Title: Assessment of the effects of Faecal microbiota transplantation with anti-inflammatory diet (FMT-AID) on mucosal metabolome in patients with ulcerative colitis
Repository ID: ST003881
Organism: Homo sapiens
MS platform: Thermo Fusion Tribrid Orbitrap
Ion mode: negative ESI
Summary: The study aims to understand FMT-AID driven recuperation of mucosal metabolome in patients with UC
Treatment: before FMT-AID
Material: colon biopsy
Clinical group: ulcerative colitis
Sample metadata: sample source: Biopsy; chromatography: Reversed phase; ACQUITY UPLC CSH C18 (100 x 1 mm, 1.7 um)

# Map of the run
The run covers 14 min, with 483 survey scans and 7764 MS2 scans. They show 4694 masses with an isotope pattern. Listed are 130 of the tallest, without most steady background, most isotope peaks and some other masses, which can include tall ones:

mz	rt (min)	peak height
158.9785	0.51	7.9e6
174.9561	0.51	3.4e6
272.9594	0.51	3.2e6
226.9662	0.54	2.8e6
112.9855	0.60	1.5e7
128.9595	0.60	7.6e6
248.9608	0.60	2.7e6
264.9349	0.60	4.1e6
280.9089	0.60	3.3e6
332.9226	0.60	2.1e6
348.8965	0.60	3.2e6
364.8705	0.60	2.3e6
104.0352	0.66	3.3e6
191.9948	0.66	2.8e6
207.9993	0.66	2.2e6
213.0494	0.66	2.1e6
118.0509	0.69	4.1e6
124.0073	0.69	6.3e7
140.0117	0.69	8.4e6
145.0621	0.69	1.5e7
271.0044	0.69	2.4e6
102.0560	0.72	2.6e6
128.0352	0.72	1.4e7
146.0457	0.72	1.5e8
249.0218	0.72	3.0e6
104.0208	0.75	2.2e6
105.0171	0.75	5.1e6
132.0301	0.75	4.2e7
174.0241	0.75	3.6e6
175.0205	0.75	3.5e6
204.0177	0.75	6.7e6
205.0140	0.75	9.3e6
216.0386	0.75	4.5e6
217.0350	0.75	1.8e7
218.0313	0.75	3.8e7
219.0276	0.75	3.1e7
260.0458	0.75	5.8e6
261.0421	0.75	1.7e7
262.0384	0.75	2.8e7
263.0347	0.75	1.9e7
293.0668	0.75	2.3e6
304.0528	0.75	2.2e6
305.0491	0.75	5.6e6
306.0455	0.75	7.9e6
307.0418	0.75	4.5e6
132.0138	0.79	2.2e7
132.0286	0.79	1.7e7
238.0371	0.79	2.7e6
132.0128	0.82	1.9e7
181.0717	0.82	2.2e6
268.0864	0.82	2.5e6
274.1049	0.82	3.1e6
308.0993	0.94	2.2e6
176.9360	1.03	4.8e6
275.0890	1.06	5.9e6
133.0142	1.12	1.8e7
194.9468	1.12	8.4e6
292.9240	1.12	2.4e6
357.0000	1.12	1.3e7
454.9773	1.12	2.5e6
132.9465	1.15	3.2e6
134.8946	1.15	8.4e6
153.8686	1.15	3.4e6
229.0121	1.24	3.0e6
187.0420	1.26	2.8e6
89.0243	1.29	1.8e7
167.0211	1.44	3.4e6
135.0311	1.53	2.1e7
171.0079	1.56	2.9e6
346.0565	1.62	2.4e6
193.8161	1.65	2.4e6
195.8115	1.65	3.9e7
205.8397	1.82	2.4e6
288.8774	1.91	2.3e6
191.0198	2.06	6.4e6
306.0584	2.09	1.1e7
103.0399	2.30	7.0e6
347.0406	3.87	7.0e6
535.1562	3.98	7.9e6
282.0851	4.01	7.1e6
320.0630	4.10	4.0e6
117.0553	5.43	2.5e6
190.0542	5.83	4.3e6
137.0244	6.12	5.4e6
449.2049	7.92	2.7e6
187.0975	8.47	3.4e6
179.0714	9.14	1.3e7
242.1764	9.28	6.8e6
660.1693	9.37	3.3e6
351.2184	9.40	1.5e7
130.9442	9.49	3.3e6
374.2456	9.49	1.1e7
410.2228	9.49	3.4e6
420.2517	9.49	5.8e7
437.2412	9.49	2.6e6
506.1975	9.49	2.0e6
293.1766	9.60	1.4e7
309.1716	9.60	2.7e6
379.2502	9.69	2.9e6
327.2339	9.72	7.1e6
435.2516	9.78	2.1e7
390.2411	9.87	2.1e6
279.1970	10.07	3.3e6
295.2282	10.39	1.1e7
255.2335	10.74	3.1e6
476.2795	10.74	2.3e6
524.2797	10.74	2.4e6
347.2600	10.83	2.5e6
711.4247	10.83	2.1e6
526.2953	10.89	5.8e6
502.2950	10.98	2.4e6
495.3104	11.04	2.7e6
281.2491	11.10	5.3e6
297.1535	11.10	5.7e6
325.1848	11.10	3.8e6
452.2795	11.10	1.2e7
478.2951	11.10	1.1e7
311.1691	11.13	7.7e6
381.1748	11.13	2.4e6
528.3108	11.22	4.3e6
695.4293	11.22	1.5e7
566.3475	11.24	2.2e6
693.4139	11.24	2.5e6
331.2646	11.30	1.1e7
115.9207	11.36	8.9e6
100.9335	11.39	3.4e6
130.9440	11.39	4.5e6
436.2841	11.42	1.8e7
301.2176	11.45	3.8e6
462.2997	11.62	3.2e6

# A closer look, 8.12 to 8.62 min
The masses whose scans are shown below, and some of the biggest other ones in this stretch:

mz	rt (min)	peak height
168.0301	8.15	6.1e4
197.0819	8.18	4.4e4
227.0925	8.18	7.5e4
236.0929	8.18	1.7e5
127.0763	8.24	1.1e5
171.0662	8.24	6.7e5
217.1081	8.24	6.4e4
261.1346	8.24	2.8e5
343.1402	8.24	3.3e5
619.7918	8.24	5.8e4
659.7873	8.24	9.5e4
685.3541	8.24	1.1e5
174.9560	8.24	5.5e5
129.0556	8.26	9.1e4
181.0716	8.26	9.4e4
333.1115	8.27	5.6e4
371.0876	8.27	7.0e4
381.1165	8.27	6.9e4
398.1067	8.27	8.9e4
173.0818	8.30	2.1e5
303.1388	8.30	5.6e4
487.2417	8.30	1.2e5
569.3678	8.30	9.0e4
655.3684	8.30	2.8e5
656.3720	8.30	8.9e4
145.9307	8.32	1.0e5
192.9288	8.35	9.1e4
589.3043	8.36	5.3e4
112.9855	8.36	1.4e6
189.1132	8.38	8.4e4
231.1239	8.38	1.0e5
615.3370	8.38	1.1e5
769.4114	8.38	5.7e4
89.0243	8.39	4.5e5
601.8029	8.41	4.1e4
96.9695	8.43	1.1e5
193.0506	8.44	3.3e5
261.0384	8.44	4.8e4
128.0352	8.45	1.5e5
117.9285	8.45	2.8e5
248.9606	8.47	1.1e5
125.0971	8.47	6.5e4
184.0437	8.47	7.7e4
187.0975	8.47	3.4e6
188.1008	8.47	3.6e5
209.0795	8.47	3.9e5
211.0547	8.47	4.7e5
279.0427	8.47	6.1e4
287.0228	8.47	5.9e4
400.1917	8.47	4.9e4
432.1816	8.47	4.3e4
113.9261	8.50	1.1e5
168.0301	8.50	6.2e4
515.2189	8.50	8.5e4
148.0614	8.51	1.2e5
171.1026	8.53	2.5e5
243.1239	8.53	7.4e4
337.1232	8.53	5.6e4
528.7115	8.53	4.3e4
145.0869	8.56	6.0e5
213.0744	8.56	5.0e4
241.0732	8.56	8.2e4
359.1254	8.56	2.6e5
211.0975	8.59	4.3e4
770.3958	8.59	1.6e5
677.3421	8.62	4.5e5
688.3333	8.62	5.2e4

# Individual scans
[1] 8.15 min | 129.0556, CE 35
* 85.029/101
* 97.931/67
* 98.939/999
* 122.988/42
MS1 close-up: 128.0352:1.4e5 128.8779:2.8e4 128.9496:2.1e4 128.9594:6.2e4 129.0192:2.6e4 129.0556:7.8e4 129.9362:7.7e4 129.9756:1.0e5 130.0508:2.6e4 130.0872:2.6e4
Ion formula probably C6H9O3-. This ion alone may not settle the call. Much of the strong signal is not assigned to this ion. The spectrum may be mixed.

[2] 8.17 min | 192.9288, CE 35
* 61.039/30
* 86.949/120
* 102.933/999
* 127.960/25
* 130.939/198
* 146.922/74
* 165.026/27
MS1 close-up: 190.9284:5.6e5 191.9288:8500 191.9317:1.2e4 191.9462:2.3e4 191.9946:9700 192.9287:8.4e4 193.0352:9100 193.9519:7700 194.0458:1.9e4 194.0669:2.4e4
Likely inorganic or metal-containing ion. Estimated probability 0.80.

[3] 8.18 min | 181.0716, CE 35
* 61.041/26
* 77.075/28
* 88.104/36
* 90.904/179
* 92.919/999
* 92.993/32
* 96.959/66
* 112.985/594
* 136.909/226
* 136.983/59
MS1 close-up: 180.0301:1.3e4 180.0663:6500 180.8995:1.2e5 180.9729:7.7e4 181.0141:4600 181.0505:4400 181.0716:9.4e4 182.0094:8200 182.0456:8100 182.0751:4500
Ion formula probably C6H13O6-. This scan alone may not settle the call. Much of the strong signal is not assigned to this ion. The spectrum may be mixed.

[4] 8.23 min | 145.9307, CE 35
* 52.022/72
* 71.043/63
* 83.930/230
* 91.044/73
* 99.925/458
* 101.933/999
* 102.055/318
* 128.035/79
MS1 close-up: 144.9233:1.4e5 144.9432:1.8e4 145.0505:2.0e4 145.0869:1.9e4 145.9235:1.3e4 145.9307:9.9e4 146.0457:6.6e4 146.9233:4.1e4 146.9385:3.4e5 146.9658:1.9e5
Likely inorganic or metal-containing ion. Estimated probability 0.80.

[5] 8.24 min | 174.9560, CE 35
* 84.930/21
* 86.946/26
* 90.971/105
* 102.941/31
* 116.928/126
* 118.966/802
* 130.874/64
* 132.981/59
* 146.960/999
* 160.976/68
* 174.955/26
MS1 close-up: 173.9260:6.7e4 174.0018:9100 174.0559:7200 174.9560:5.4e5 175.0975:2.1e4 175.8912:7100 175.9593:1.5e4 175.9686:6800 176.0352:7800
Probably not a sample metabolite as such: calcium adduct ion, CaC3H3O6-. Estimated probability 0.89.

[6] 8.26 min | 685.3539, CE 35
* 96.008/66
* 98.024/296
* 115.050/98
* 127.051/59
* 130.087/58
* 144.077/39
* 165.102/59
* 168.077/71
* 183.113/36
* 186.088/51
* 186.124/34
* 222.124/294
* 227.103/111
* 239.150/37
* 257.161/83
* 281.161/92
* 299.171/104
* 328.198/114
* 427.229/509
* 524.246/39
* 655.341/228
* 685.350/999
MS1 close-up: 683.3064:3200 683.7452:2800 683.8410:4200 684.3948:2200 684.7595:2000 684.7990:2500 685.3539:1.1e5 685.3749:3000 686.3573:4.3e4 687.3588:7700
Precursor loses CH2O to 655.341.

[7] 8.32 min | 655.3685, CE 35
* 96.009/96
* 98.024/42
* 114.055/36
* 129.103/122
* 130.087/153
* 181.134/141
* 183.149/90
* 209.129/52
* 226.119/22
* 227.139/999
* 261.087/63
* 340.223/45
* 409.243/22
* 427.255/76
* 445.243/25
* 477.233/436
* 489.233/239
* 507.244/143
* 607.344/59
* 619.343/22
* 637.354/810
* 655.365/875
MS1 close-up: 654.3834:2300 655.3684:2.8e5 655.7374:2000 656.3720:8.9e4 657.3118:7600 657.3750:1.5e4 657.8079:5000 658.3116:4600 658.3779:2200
Precursor loses H2O to 637.354.

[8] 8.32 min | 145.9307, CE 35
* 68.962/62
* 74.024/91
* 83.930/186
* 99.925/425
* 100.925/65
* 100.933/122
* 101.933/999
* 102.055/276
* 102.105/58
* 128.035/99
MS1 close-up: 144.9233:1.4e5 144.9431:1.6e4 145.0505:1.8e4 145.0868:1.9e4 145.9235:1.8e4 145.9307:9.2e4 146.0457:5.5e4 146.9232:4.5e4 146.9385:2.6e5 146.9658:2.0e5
Likely inorganic or metal-containing ion. Estimated probability 0.80. The spectrum may be mixed.

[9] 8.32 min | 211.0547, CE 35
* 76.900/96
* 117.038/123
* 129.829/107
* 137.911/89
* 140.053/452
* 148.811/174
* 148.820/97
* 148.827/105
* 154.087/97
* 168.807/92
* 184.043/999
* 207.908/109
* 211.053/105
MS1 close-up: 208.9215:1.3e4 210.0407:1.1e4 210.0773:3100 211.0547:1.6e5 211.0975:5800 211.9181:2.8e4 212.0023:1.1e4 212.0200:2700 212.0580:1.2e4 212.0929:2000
Ion C9H11N2O2S-, likely [M-H]- of C9H12N2O2S; structure open. Estimated probability 0.90. Class: Carboxylic acids and derivatives. This scan alone may not settle the call.
Assigned peaks:
117.038 = C5H9OS- (C4H2N2O lost)
140.053 = C7H10NS- (C2HNO2 lost)
184.043 = C8H10NO2S- (HCN lost)
211.053 = precursor

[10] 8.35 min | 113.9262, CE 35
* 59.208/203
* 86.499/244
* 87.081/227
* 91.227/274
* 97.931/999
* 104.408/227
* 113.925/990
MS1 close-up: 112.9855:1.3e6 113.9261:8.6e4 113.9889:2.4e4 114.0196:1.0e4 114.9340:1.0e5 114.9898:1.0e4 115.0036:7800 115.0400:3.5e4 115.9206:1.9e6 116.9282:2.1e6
Likely inorganic or metal-containing ion. This scan alone may not settle the call. Estimated probability 0.78.

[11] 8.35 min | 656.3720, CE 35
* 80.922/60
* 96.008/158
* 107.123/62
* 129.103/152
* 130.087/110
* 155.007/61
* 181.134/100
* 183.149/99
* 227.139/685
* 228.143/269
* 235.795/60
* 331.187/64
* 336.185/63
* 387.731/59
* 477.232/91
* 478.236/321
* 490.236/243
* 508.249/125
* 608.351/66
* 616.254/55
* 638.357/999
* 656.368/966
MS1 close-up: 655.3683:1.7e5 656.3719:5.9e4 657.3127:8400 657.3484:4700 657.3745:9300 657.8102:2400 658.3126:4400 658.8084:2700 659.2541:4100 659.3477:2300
Precursor loses H2O to 638.357.

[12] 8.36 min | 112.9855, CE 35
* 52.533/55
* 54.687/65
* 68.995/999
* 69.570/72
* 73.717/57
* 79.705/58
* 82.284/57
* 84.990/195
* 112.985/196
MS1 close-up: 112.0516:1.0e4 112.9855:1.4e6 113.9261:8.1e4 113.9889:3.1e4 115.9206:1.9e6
Likely Trifluoroacetic acid, O=C(O)C(F)(F)F (C2HF3O2, [M-H]-). Estimated probability 0.81.
Candidates for C2HF3O2 [M-H]-, with the chance of each:
Trifluoroacetic acid, O=C(O)C(F)(F)F (0.81)
not listed (0.19)
Assigned peaks:
68.995 = CF3- (CO2 lost)
84.990 = CF3O- (CO lost)
112.985 = precursor

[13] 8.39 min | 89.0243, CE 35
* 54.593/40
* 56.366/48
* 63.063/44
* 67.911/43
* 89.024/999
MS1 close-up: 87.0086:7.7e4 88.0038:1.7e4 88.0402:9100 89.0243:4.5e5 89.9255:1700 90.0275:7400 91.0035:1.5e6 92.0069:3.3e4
The ion is C3H5O3-. This scan alone may not settle the call.

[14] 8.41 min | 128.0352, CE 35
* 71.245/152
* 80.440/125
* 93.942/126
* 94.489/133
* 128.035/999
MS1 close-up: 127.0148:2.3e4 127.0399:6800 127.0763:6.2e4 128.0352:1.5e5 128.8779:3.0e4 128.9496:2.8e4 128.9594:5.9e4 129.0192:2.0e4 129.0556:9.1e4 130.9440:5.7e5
Ion formula probably C5H6NO3-. This scan alone may not settle the call.

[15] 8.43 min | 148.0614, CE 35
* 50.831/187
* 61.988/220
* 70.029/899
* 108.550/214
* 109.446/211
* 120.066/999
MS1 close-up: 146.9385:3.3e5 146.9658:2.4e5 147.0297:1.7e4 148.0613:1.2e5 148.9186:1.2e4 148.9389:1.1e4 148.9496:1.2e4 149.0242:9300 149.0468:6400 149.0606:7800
Ion formula probably C5H10NO4-. Estimated probability 0.88.
Assigned peaks:
70.029 = C3H4NO- (C2H6O3 lost)
120.066 = C4H10NO3- (CO lost)

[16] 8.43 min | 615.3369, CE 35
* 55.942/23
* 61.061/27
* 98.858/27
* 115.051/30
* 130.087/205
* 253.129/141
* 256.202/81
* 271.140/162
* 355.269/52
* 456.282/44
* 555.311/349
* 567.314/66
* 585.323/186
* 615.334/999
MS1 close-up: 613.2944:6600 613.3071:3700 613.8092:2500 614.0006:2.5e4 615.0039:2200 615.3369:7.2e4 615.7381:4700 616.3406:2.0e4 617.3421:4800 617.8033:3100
Precursor loses CH2O to 585.323, C2H4O2 to 555.311.

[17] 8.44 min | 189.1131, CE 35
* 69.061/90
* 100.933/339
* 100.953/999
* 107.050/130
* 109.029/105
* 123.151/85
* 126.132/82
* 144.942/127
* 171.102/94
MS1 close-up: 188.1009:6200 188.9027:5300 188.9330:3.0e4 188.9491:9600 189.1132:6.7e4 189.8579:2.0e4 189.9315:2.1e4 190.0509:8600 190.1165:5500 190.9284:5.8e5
Ion formula probably C9H17O4-. Much of the strong signal is not assigned to this ion. The spectrum may be mixed.

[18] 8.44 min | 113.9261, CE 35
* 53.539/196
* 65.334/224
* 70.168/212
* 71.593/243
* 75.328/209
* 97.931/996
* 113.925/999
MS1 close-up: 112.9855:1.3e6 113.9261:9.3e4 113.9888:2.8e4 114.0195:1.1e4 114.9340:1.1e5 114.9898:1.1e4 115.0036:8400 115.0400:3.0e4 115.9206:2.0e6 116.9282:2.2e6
Likely inorganic or metal-containing ion. This scan alone may not settle the call. Estimated probability 0.78.

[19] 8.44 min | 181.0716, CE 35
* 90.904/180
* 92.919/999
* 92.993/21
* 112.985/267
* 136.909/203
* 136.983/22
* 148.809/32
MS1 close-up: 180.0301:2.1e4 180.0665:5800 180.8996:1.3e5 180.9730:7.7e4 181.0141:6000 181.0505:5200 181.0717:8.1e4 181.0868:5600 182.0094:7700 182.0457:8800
Ion formula probably C6H13O6-. This scan alone may not settle the call. Much of the strong signal is not assigned to this ion. The spectrum may be mixed.

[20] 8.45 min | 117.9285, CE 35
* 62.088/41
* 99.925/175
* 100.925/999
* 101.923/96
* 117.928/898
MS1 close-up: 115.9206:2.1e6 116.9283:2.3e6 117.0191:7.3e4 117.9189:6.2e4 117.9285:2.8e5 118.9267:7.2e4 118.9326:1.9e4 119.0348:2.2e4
Likely inorganic or metal-containing ion. This scan alone may not settle the call. Estimated probability 0.78.

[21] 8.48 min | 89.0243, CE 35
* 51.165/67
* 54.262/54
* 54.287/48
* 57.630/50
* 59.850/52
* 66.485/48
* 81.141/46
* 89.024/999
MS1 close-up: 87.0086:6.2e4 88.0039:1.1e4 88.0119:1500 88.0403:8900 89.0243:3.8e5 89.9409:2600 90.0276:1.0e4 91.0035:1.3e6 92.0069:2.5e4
The ion is C3H5O3-. This scan alone may not settle the call.

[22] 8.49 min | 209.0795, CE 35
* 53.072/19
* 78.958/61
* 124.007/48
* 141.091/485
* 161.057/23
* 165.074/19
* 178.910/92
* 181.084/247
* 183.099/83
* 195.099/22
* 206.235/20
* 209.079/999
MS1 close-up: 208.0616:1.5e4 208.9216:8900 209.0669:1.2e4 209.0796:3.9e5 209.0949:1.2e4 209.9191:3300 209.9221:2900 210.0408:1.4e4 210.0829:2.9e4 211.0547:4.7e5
Ion C9H14NaO4-, likely [M+Na-2H]- of C9H16O4; structure open. This ion alone may not settle the call. Estimated probability 0.89.
Assigned peaks:
141.091 = C8H13O2- (CHNaO2 lost)
161.057 = C8H10NaO2- (CH4O2 lost)
181.084 = C8H14NaO3- (CO lost)
209.079 = precursor

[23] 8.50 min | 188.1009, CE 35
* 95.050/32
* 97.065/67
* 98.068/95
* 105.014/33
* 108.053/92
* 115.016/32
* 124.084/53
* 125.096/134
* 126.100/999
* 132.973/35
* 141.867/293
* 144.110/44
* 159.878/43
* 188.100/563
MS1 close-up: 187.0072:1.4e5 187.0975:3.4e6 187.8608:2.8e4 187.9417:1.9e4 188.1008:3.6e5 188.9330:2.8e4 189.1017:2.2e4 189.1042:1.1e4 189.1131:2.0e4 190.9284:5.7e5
The ion is C9H15O4-. What was isolated is the M+1 isotope of that ion.

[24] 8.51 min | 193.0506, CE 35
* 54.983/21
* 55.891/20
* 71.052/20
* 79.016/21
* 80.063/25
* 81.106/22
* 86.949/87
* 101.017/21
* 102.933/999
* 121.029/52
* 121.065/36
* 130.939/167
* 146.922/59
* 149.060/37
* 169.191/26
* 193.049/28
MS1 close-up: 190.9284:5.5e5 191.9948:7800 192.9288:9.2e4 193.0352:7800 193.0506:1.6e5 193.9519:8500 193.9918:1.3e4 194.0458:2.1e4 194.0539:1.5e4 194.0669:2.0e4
Ion formula probably C10H9O4-. Much of the strong signal is not assigned to this ion.

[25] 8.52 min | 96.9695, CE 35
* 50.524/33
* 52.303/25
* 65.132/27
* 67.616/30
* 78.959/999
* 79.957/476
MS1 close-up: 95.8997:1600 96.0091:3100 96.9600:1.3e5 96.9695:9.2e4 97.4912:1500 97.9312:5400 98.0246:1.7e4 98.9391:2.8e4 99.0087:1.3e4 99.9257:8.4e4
Ion formula probably CH2ClO3-. This scan alone may not settle the call. Estimated probability 0.82. The spectrum may be mixed.
Candidates for CH3ClO3 [M-H]-, with the chance of each:
chloromethanetriol, OC(O)(O)Cl (0.26)
not listed (0.74)
Assigned peaks:
78.959 = CClO2- (H2O lost)

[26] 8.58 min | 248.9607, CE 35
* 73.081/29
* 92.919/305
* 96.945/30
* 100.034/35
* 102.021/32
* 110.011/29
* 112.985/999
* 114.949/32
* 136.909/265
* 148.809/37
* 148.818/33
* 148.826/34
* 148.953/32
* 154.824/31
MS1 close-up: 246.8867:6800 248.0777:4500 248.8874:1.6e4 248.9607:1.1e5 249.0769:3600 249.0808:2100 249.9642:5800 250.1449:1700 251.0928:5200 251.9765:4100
Likely inorganic or metal-containing ion. This scan alone may not settle the call. Estimated probability 0.78.

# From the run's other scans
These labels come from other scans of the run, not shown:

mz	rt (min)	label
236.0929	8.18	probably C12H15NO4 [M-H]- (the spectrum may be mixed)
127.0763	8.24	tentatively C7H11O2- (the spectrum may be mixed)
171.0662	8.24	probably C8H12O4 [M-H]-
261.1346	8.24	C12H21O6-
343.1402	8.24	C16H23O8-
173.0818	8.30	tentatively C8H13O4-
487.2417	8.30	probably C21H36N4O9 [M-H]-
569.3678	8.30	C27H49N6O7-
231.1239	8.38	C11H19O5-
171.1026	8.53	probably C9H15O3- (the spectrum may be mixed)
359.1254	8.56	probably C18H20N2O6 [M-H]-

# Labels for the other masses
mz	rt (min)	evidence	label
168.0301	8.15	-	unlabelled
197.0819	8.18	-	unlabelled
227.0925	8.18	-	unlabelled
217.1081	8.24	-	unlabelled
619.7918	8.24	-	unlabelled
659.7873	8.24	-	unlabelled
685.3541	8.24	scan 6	unlabelled
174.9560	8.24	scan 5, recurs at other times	probably a calcium adduct ion (perhaps background, or a peak's tail)
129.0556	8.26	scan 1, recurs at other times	tentatively C6H9O3- (the spectrum may be mixed) (perhaps background, or a peak's tail)
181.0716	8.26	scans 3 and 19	tentatively C6H13O6- (the spectrum may be mixed)
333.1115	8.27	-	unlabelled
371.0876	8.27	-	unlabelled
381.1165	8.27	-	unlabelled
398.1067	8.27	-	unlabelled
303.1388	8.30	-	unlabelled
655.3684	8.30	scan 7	unlabelled
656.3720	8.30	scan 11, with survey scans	probably an isotope peak of 655.3684
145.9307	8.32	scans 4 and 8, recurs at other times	probably an inorganic or metal-containing ion (perhaps background, or a peak's tail)
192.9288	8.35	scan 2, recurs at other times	probably an inorganic or metal-containing ion (perhaps background, or a peak's tail)
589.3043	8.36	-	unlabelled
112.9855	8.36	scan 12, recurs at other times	likely Trifluoroacetic acid, C2HF3O2 [M-H]-, usually a lab contaminant (perhaps background, or a peak's tail)
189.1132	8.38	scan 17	tentatively C9H17O4- (the spectrum may be mixed)
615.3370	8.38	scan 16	unlabelled
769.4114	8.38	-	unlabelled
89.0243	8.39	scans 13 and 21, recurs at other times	probably C3H5O3- (perhaps background, or a peak's tail)
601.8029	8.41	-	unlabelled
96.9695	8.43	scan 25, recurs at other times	tentatively CH2ClO3- (the spectrum may be mixed) (perhaps background, or a peak's tail)
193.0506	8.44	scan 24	tentatively C10H9O4- (the spectrum may be mixed)
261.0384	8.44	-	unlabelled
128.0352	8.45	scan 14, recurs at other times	tentatively C5H6NO3- (perhaps background, or a peak's tail)
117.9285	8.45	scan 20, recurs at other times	probably an inorganic or metal-containing ion (perhaps background, or a peak's tail)
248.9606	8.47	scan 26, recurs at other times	probably an inorganic or metal-containing ion (perhaps background, or a peak's tail)
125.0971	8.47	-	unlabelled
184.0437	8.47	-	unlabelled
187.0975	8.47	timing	probably [M-H]- of the molecule that gives 209.0795 (C9H16O4)
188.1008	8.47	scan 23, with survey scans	probably an isotope peak of 187.0975
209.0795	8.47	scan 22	probably C9H16O4 [M+Na-2H]-
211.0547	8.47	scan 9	probably C9H12N2O2S [M-H]-
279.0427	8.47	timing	probably [M-H+HCOONa]- of the molecule that gives 211.0547 (C9H12N2O2S)
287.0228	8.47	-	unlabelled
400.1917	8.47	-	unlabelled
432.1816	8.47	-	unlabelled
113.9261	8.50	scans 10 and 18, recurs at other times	probably an inorganic or metal-containing ion (perhaps background, or a peak's tail)
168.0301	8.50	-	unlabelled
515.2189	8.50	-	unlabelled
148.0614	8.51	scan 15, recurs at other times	tentatively C5H10NO4- (perhaps background, or a peak's tail)
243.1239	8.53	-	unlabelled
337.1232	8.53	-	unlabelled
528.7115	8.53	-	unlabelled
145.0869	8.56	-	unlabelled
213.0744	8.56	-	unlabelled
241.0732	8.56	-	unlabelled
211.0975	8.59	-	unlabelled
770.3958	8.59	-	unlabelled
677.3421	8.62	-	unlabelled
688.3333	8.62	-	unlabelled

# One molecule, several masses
- At 8.47 min, 2 masses probably come from one molecule, C9H12N2O2S: 211.0547 [M-H]- and 279.0427 [M-H+HCOONa]-.
- At 8.47 min, 2 masses probably come from one molecule, C9H16O4: 209.0795 [M+Na-2H]- and 187.0975 [M-H]-.